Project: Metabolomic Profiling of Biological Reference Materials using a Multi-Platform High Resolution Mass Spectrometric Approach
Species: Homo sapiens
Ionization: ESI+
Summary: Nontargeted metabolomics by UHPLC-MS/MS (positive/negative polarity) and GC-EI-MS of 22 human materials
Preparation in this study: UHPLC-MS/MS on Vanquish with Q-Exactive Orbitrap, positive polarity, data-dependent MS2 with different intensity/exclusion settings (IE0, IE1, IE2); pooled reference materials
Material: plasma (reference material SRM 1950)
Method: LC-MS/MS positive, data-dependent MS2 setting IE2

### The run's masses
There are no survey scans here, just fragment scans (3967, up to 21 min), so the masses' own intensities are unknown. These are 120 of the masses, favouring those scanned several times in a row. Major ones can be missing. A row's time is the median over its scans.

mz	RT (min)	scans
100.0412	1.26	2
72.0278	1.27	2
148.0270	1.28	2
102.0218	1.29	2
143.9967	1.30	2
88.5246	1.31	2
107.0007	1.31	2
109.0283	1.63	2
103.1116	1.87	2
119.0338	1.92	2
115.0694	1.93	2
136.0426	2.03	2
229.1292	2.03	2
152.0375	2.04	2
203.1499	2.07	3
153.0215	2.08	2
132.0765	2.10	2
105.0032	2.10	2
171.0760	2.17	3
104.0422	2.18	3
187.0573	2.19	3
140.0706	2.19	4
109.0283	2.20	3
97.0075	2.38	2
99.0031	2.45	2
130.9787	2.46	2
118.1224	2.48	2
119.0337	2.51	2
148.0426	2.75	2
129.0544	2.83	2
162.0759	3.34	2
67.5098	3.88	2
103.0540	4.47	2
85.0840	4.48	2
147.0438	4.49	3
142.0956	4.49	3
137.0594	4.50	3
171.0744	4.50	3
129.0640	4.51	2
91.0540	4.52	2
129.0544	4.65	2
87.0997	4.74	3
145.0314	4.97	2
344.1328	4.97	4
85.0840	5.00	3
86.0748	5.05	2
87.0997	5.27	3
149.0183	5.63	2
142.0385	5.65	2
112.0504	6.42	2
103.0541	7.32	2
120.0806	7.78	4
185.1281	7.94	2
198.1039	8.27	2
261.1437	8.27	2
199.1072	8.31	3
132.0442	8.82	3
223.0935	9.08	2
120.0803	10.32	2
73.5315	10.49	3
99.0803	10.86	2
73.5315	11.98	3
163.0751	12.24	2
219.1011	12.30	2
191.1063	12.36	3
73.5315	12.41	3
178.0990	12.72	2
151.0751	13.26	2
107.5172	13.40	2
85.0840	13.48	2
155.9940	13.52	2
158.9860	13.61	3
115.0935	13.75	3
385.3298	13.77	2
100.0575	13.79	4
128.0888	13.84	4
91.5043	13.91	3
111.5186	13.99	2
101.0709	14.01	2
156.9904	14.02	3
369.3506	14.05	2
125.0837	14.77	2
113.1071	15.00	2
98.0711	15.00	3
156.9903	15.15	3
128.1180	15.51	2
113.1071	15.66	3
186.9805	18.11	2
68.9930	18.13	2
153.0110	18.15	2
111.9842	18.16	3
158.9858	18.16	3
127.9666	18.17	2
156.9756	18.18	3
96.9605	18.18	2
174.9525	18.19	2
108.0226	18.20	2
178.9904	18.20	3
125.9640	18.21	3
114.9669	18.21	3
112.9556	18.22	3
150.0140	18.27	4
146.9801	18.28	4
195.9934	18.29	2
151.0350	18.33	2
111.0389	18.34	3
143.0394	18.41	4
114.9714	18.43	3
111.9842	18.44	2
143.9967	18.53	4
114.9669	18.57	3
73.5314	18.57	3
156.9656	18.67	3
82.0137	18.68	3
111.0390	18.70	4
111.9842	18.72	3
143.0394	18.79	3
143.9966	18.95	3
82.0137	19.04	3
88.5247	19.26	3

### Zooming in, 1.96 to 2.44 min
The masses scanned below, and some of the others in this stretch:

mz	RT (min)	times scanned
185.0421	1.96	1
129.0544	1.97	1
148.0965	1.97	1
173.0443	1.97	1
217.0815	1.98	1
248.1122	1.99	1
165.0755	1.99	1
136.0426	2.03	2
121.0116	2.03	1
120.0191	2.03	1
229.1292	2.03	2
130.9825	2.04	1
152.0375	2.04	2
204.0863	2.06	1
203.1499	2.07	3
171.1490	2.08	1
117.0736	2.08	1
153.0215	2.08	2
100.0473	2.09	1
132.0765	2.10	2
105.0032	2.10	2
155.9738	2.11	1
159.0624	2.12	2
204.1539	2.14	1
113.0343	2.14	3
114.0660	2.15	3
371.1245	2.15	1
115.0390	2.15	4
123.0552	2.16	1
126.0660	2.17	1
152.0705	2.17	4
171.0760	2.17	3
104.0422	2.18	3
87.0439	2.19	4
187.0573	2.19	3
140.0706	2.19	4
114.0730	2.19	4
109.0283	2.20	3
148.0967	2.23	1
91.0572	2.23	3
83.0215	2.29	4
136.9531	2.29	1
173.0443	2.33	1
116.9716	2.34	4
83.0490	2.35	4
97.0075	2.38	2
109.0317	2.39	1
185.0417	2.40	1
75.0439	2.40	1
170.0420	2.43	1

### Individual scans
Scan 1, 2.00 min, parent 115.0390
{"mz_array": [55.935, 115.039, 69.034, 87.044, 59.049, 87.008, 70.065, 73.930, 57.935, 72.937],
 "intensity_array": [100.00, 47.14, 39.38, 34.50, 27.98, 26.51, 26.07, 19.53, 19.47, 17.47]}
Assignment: Precursor loses CO to 87.044, C2H4 to 87.008, CH2O2 to 69.034. Fragments with one fitting formula: 87.044 C4H7O2+, 87.008 C3H3O3+, 69.034 C4H5O+, 59.049 C3H7O+.

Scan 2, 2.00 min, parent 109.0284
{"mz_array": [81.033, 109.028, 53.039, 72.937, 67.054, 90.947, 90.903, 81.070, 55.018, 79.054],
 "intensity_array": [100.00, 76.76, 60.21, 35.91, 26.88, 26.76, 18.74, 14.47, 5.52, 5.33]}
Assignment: The ion is C6H5O2+. (p = 0.96).
Annotated peaks:
  53.039 C4H5+ (C2O2 lost)
  55.018 C3H3O+ (C3H2O lost)
  81.033 C5H5O+ (CO lost)
  109.028 C6H5O2+ (precursor)
Possible structures (probability):
  1,4-benzoquinone, O=C1C=CC(=O)C=C1 as [M+H]+, p=27%
  1,2-Benzoquinone, O=C1C=CC=CC1=O as [M+H]+, p=16%
  Pyrogallol, Oc1cccc(O)c1O as [M+H-H2O]+, p=4%
  Hydroxyquinol, Oc1ccc(O)c(O)c1 as [M+H-H2O]+, p=4%
  none of these, p=49%

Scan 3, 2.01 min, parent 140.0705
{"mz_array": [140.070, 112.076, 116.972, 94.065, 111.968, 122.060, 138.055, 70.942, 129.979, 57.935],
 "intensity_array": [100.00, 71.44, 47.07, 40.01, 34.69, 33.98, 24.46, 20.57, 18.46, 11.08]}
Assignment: Tentative composition C7H10NO2+.

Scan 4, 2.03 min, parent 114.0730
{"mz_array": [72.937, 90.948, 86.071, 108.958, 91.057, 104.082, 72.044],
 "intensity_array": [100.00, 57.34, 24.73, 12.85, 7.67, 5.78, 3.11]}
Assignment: Unassigned.

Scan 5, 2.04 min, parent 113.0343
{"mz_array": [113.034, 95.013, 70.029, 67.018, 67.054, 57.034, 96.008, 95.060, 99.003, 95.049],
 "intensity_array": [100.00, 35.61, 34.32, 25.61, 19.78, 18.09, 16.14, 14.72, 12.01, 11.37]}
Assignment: C4H5N2O2+; most likely C4H4N2O2 as [M+H]+. No structure assigned.

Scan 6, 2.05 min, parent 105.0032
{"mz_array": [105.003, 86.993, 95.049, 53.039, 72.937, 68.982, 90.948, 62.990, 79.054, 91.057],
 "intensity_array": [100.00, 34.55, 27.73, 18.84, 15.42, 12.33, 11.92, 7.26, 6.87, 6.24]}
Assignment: Precursor loses H2O to 86.993, 2 H2O to 68.982.

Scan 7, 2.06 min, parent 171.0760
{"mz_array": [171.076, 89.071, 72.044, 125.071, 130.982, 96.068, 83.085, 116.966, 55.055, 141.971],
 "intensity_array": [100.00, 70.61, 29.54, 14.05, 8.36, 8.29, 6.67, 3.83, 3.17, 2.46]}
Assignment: Tentatively 1-methyl-5-imidazolelactic acid, Cn1cncc1CC(O)C(=O)O (C7H10N2O3, [M+H]+). (p = 0.51).
Annotated peaks:
  55.055 C4H7+ (C3H4N2O3 lost)
  72.044 C3H6NO+ (C4H5NO2 lost)
  83.085 C6H11+ (CN2O3 lost)
  89.071 C3H9N2O+ (C4H2O2 lost)
  125.071 C6H9N2O+ (CH2O2 lost)
  171.076 C7H11N2O3+ (precursor)
Possible structures for C7H10N2O3 [M+H]+ (probability):
  1-methyl-5-imidazolelactic acid, Cn1cncc1CC(O)C(=O)O, p=51%
  none of these, p=49%

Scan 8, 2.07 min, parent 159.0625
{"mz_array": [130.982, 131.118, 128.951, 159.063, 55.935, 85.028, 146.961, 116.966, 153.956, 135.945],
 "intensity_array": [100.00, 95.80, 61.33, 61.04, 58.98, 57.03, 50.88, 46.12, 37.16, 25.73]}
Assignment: Fragments with one fitting formula: 85.028 C4H5O2+.

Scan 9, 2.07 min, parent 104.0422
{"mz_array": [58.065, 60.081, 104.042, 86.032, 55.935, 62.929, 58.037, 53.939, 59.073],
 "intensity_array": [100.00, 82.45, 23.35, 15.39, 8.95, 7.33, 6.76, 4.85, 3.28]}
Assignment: Tentative composition C4H7O3+. What was isolated is the M+1 isotope of that ion.

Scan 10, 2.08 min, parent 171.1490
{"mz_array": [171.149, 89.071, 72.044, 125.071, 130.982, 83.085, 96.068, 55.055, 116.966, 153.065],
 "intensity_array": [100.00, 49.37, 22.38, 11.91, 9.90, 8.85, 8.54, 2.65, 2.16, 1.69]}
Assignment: C9H19N2O+; most likely C9H18N2O as [M+H]+. No structure assigned. (p = 0.92).
Annotated peaks:
  55.055 C4H7+ (C5H12N2O lost)
  72.044 C3H6NO+ (C6H13N lost)
  83.085 C6H11+ (C3H8N2O lost)
  89.071 C3H9N2O+ (C6H10 lost)
  171.149 C9H19N2O+ (precursor)
Possible structures for C9H18N2O [M+H]+ (probability):
  3-Cyclohexyl-1,1-dimethylurea, CN(C)C(=O)NC1CCCCC1, p=27%
  N,N,4,4,6-pentamethyl-5,6-dihydro-1,3-oxazin-2-amine, CC1CC(C)(C)N=C(N(C)C)O1, p=4%
  none of these, p=69%

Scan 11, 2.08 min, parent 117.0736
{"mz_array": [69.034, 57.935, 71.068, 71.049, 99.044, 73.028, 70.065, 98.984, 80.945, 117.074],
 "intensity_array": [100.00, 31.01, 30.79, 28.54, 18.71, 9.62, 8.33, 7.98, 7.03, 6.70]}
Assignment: Tentative composition C5H10NO2+. What was isolated is the M+1 isotope of that ion. (p = 0.69)

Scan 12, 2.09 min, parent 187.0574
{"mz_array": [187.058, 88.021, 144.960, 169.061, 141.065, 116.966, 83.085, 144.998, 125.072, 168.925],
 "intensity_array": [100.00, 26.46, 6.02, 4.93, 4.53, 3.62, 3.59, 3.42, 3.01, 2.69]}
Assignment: The ion is C6H12NaO5+. This ion alone may not settle the call.

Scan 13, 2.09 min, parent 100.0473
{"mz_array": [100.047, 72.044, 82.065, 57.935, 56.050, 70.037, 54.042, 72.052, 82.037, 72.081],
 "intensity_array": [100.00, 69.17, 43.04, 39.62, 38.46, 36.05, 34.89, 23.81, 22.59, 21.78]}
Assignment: Precursor loses H2O to 82.037, CO to 72.052, CH2O to 70.037, CH2O2 to 54.042.

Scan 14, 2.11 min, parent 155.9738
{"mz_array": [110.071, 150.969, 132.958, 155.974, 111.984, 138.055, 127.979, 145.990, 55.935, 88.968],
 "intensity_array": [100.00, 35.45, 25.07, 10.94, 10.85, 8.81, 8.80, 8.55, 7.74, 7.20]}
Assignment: Reads as inorganic or metal-containing ion. (p = 0.80)

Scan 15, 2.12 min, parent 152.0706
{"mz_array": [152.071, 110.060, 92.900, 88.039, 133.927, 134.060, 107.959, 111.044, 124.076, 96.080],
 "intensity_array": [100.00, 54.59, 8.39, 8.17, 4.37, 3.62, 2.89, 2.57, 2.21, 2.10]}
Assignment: Tentatively Acetaminophen, CC(=O)Nc1ccc(O)cc1 (C8H9NO2, [M+H]+). (p = 0.70).
Annotated peaks:
  88.039 C3H6NO2+ (C5H4 lost)
  110.060 C6H8NO+ (C2H2O lost)
  111.044 C6H7O2+ (C2H3N lost)
  124.076 C7H10NO+ (CO lost)
  134.060 C8H8NO+ (H2O lost)
  152.071 C8H10NO2+ (precursor)
Possible structures for C8H9NO2 [M+H]+ (probability):
  Acetaminophen, CC(=O)Nc1ccc(O)cc1, p=70%
  none of these, p=30%

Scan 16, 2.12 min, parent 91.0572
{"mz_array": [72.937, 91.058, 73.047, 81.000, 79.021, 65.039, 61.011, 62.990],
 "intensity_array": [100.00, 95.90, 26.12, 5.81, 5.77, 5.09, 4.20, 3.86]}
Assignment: Precursor loses H2O to 73.047.

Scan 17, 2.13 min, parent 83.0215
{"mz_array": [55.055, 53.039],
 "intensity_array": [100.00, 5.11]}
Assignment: Tentative composition CH4N2NaO+.

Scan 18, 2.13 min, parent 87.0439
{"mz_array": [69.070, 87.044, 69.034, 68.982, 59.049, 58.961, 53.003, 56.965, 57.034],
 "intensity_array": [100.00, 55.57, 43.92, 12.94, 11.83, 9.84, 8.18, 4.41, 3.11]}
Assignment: The ion is C4H7O2+. A better scan would help confirm this.

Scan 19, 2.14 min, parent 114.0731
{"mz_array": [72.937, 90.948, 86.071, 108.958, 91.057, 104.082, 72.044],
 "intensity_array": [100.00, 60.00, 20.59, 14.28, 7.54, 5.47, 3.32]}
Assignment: Unknown.

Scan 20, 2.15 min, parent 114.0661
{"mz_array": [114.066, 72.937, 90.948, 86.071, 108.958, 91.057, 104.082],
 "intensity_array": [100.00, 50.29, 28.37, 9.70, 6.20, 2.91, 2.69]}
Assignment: The ion is C4H8N3O+. A better scan would help confirm this.

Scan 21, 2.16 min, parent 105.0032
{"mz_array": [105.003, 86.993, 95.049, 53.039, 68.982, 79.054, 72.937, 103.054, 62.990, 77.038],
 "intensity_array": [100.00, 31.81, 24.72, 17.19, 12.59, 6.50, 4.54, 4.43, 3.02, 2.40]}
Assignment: Precursor loses H2O to 86.993, 2 H2O to 68.982.

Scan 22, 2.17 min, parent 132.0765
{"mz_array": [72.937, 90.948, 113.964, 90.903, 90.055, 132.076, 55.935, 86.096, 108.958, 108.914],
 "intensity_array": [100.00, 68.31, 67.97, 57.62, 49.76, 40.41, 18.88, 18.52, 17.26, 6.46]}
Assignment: The ion is C4H10N3O2+. Some main peaks are unassigned, so the spectrum may be mixed.

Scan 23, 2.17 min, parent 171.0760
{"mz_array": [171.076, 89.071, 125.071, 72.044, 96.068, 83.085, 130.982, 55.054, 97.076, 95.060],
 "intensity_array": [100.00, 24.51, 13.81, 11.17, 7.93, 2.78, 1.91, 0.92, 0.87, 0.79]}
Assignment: Tentatively 1-methyl-5-imidazolelactic acid, Cn1cncc1CC(O)C(=O)O (C7H10N2O3, [M+H]+). (p = 0.51).
Annotated peaks:
  72.044 C3H6NO+ (C4H5NO2 lost)
  83.085 C6H11+ (CN2O3 lost)
  89.071 C3H9N2O+ (C4H2O2 lost)
  125.071 C6H9N2O+ (CH2O2 lost)
  171.076 C7H11N2O3+ (precursor)
Possible structures for C7H10N2O3 [M+H]+ (probability):
  1-methyl-5-imidazolelactic acid, Cn1cncc1CC(O)C(=O)O, p=51%
  none of these, p=49%

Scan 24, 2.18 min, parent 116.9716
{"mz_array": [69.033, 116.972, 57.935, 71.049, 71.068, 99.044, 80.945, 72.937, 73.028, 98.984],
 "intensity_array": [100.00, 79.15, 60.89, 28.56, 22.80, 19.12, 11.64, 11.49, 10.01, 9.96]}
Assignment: No confident match or formula.

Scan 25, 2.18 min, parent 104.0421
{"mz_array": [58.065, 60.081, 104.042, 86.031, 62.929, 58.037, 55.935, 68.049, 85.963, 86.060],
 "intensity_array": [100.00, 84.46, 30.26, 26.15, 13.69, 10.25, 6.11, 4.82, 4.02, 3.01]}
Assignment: Precursor loses H2O to 86.031, CH2O2 to 58.037. Fragments with one fitting formula: 58.065 C3H8N+.

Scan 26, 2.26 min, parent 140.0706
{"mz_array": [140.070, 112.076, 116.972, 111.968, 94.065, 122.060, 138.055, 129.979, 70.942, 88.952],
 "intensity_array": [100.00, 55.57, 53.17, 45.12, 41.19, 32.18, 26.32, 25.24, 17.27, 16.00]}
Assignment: Tentative composition C7H10NO2+.

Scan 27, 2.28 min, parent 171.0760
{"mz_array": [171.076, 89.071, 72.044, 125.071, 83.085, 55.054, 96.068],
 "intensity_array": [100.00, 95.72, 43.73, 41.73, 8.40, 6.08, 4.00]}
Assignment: Tentatively 1-methyl-5-imidazolelactic acid, Cn1cncc1CC(O)C(=O)O (C7H10N2O3, [M+H]+). (p = 0.51).
Annotated peaks:
  55.054 C4H7+ (C3H4N2O3 lost)
  72.044 C3H6NO+ (C4H5NO2 lost)
  83.085 C6H11+ (CN2O3 lost)
  89.071 C3H9N2O+ (C4H2O2 lost)
  125.071 C6H9N2O+ (CH2O2 lost)
  171.076 C7H11N2O3+ (precursor)
Possible structures for C7H10N2O3 [M+H]+ (probability):
  1-methyl-5-imidazolelactic acid, Cn1cncc1CC(O)C(=O)O, p=51%
  none of these, p=49%

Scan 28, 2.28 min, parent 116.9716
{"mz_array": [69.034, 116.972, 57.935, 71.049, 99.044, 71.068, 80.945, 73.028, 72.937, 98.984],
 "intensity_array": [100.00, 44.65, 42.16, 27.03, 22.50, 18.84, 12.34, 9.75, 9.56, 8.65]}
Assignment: Reads as inorganic or metal-containing ion. A better scan would help confirm this. (p = 0.78)

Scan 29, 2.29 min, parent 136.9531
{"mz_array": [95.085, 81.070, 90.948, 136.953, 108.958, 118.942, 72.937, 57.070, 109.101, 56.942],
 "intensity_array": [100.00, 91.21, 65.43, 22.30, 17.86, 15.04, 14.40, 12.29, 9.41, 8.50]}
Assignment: Precursor loses H2O to 118.942, CO to 108.958, CH2O2 to 90.948, CH2O2 + H2O to 72.937.

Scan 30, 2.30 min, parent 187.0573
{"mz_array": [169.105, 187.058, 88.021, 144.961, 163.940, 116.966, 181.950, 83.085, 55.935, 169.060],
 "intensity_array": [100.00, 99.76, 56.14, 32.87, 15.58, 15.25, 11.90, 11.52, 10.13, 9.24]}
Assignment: Tentative composition C6H12NaO5+. The call may need more than this one scan.

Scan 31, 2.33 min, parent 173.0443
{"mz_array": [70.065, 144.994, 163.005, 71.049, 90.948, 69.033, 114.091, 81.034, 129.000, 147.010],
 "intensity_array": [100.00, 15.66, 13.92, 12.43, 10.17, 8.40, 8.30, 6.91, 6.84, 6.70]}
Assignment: Fragments with one fitting formula: 81.034 C5H5O+, 71.049 C4H7O+, 69.033 C4H5O+.

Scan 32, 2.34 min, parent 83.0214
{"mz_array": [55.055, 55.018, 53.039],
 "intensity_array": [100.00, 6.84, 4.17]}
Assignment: Tentative composition CH4N2NaO+.

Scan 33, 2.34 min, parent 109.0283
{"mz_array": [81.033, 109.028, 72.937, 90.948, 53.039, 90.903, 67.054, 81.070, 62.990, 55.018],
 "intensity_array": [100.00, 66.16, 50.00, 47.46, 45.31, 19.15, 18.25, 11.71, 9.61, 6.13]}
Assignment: The ion is C6H5O2+.

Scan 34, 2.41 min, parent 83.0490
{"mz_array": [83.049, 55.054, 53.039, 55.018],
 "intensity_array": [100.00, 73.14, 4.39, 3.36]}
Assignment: The ion is C5H7O+. (p = 1.00).
Annotated peaks:
  53.039 C4H5+ (CH2O lost)
  55.018 C3H3O+ (C2H4 lost)
  55.054 C4H7+ (CO lost)
  83.049 C5H7O+ (precursor)

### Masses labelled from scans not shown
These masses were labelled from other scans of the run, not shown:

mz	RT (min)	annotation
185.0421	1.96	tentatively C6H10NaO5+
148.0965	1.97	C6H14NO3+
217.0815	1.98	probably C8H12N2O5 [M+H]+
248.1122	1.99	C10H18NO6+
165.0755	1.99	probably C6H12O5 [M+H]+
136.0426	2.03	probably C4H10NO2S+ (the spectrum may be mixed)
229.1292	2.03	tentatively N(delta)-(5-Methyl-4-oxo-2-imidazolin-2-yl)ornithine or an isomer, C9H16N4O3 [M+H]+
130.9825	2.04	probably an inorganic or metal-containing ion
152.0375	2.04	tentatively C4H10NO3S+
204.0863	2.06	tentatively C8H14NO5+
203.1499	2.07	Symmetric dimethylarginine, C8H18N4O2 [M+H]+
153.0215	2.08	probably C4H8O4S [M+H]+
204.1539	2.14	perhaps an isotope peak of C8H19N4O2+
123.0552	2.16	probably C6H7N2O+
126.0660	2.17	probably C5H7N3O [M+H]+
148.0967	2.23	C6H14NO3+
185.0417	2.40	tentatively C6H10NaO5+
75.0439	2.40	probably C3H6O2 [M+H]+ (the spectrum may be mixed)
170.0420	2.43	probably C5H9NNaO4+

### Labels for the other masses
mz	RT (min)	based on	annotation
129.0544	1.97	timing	probably [M+H-2H2O]+ of the molecule that gives 165.0755 (C6H12O5)
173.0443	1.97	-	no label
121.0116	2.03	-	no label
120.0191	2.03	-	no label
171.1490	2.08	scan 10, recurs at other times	probably C9H18N2O [M+H]+ (perhaps background, or a peak's tail)
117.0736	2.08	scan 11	perhaps an isotope peak of C5H10NO2+
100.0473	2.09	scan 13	no label
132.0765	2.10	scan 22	probably C4H10N3O2+ (the spectrum may be mixed)
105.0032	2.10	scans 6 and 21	no label
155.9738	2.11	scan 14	probably an inorganic or metal-containing ion
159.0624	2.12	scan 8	no label
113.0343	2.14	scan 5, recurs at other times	probably C4H4N2O2 [M+H]+ (perhaps background, or a peak's tail)
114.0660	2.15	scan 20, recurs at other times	probably C4H8N3O+ (perhaps background, or a peak's tail)
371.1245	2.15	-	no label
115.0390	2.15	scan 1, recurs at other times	no label (perhaps background, or a peak's tail)
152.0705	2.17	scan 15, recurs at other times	tentatively Acetaminophen, C8H9NO2 [M+H]+ (perhaps background, or a peak's tail)
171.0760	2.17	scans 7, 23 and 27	tentatively 1-methyl-5-imidazolelactic acid, C7H10N2O3 [M+H]+
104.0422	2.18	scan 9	perhaps an isotope peak of C4H7O3+
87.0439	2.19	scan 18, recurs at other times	probably C4H7O2+ (perhaps background, or a peak's tail)
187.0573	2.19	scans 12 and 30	probably C6H12NaO5+
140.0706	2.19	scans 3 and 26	tentatively C7H10NO2+
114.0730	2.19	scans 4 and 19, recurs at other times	no label (perhaps background, or a peak's tail)
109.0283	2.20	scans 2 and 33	C6H5O2+
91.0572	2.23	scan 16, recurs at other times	no label (perhaps background, or a peak's tail)
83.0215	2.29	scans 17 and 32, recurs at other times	tentatively CH4N2NaO+ (perhaps background, or a peak's tail)
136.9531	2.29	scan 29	no label
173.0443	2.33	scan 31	no label
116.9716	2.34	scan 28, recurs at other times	probably an inorganic or metal-containing ion (perhaps background, or a peak's tail)
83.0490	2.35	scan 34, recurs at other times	C5H7O+ (perhaps background, or a peak's tail)
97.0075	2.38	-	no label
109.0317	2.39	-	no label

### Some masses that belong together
- At 1.99 min, 2 masses probably come from one molecule, C6H12O5: 165.0755 [M+H]+ and 129.0544 [M+H-2H2O]+.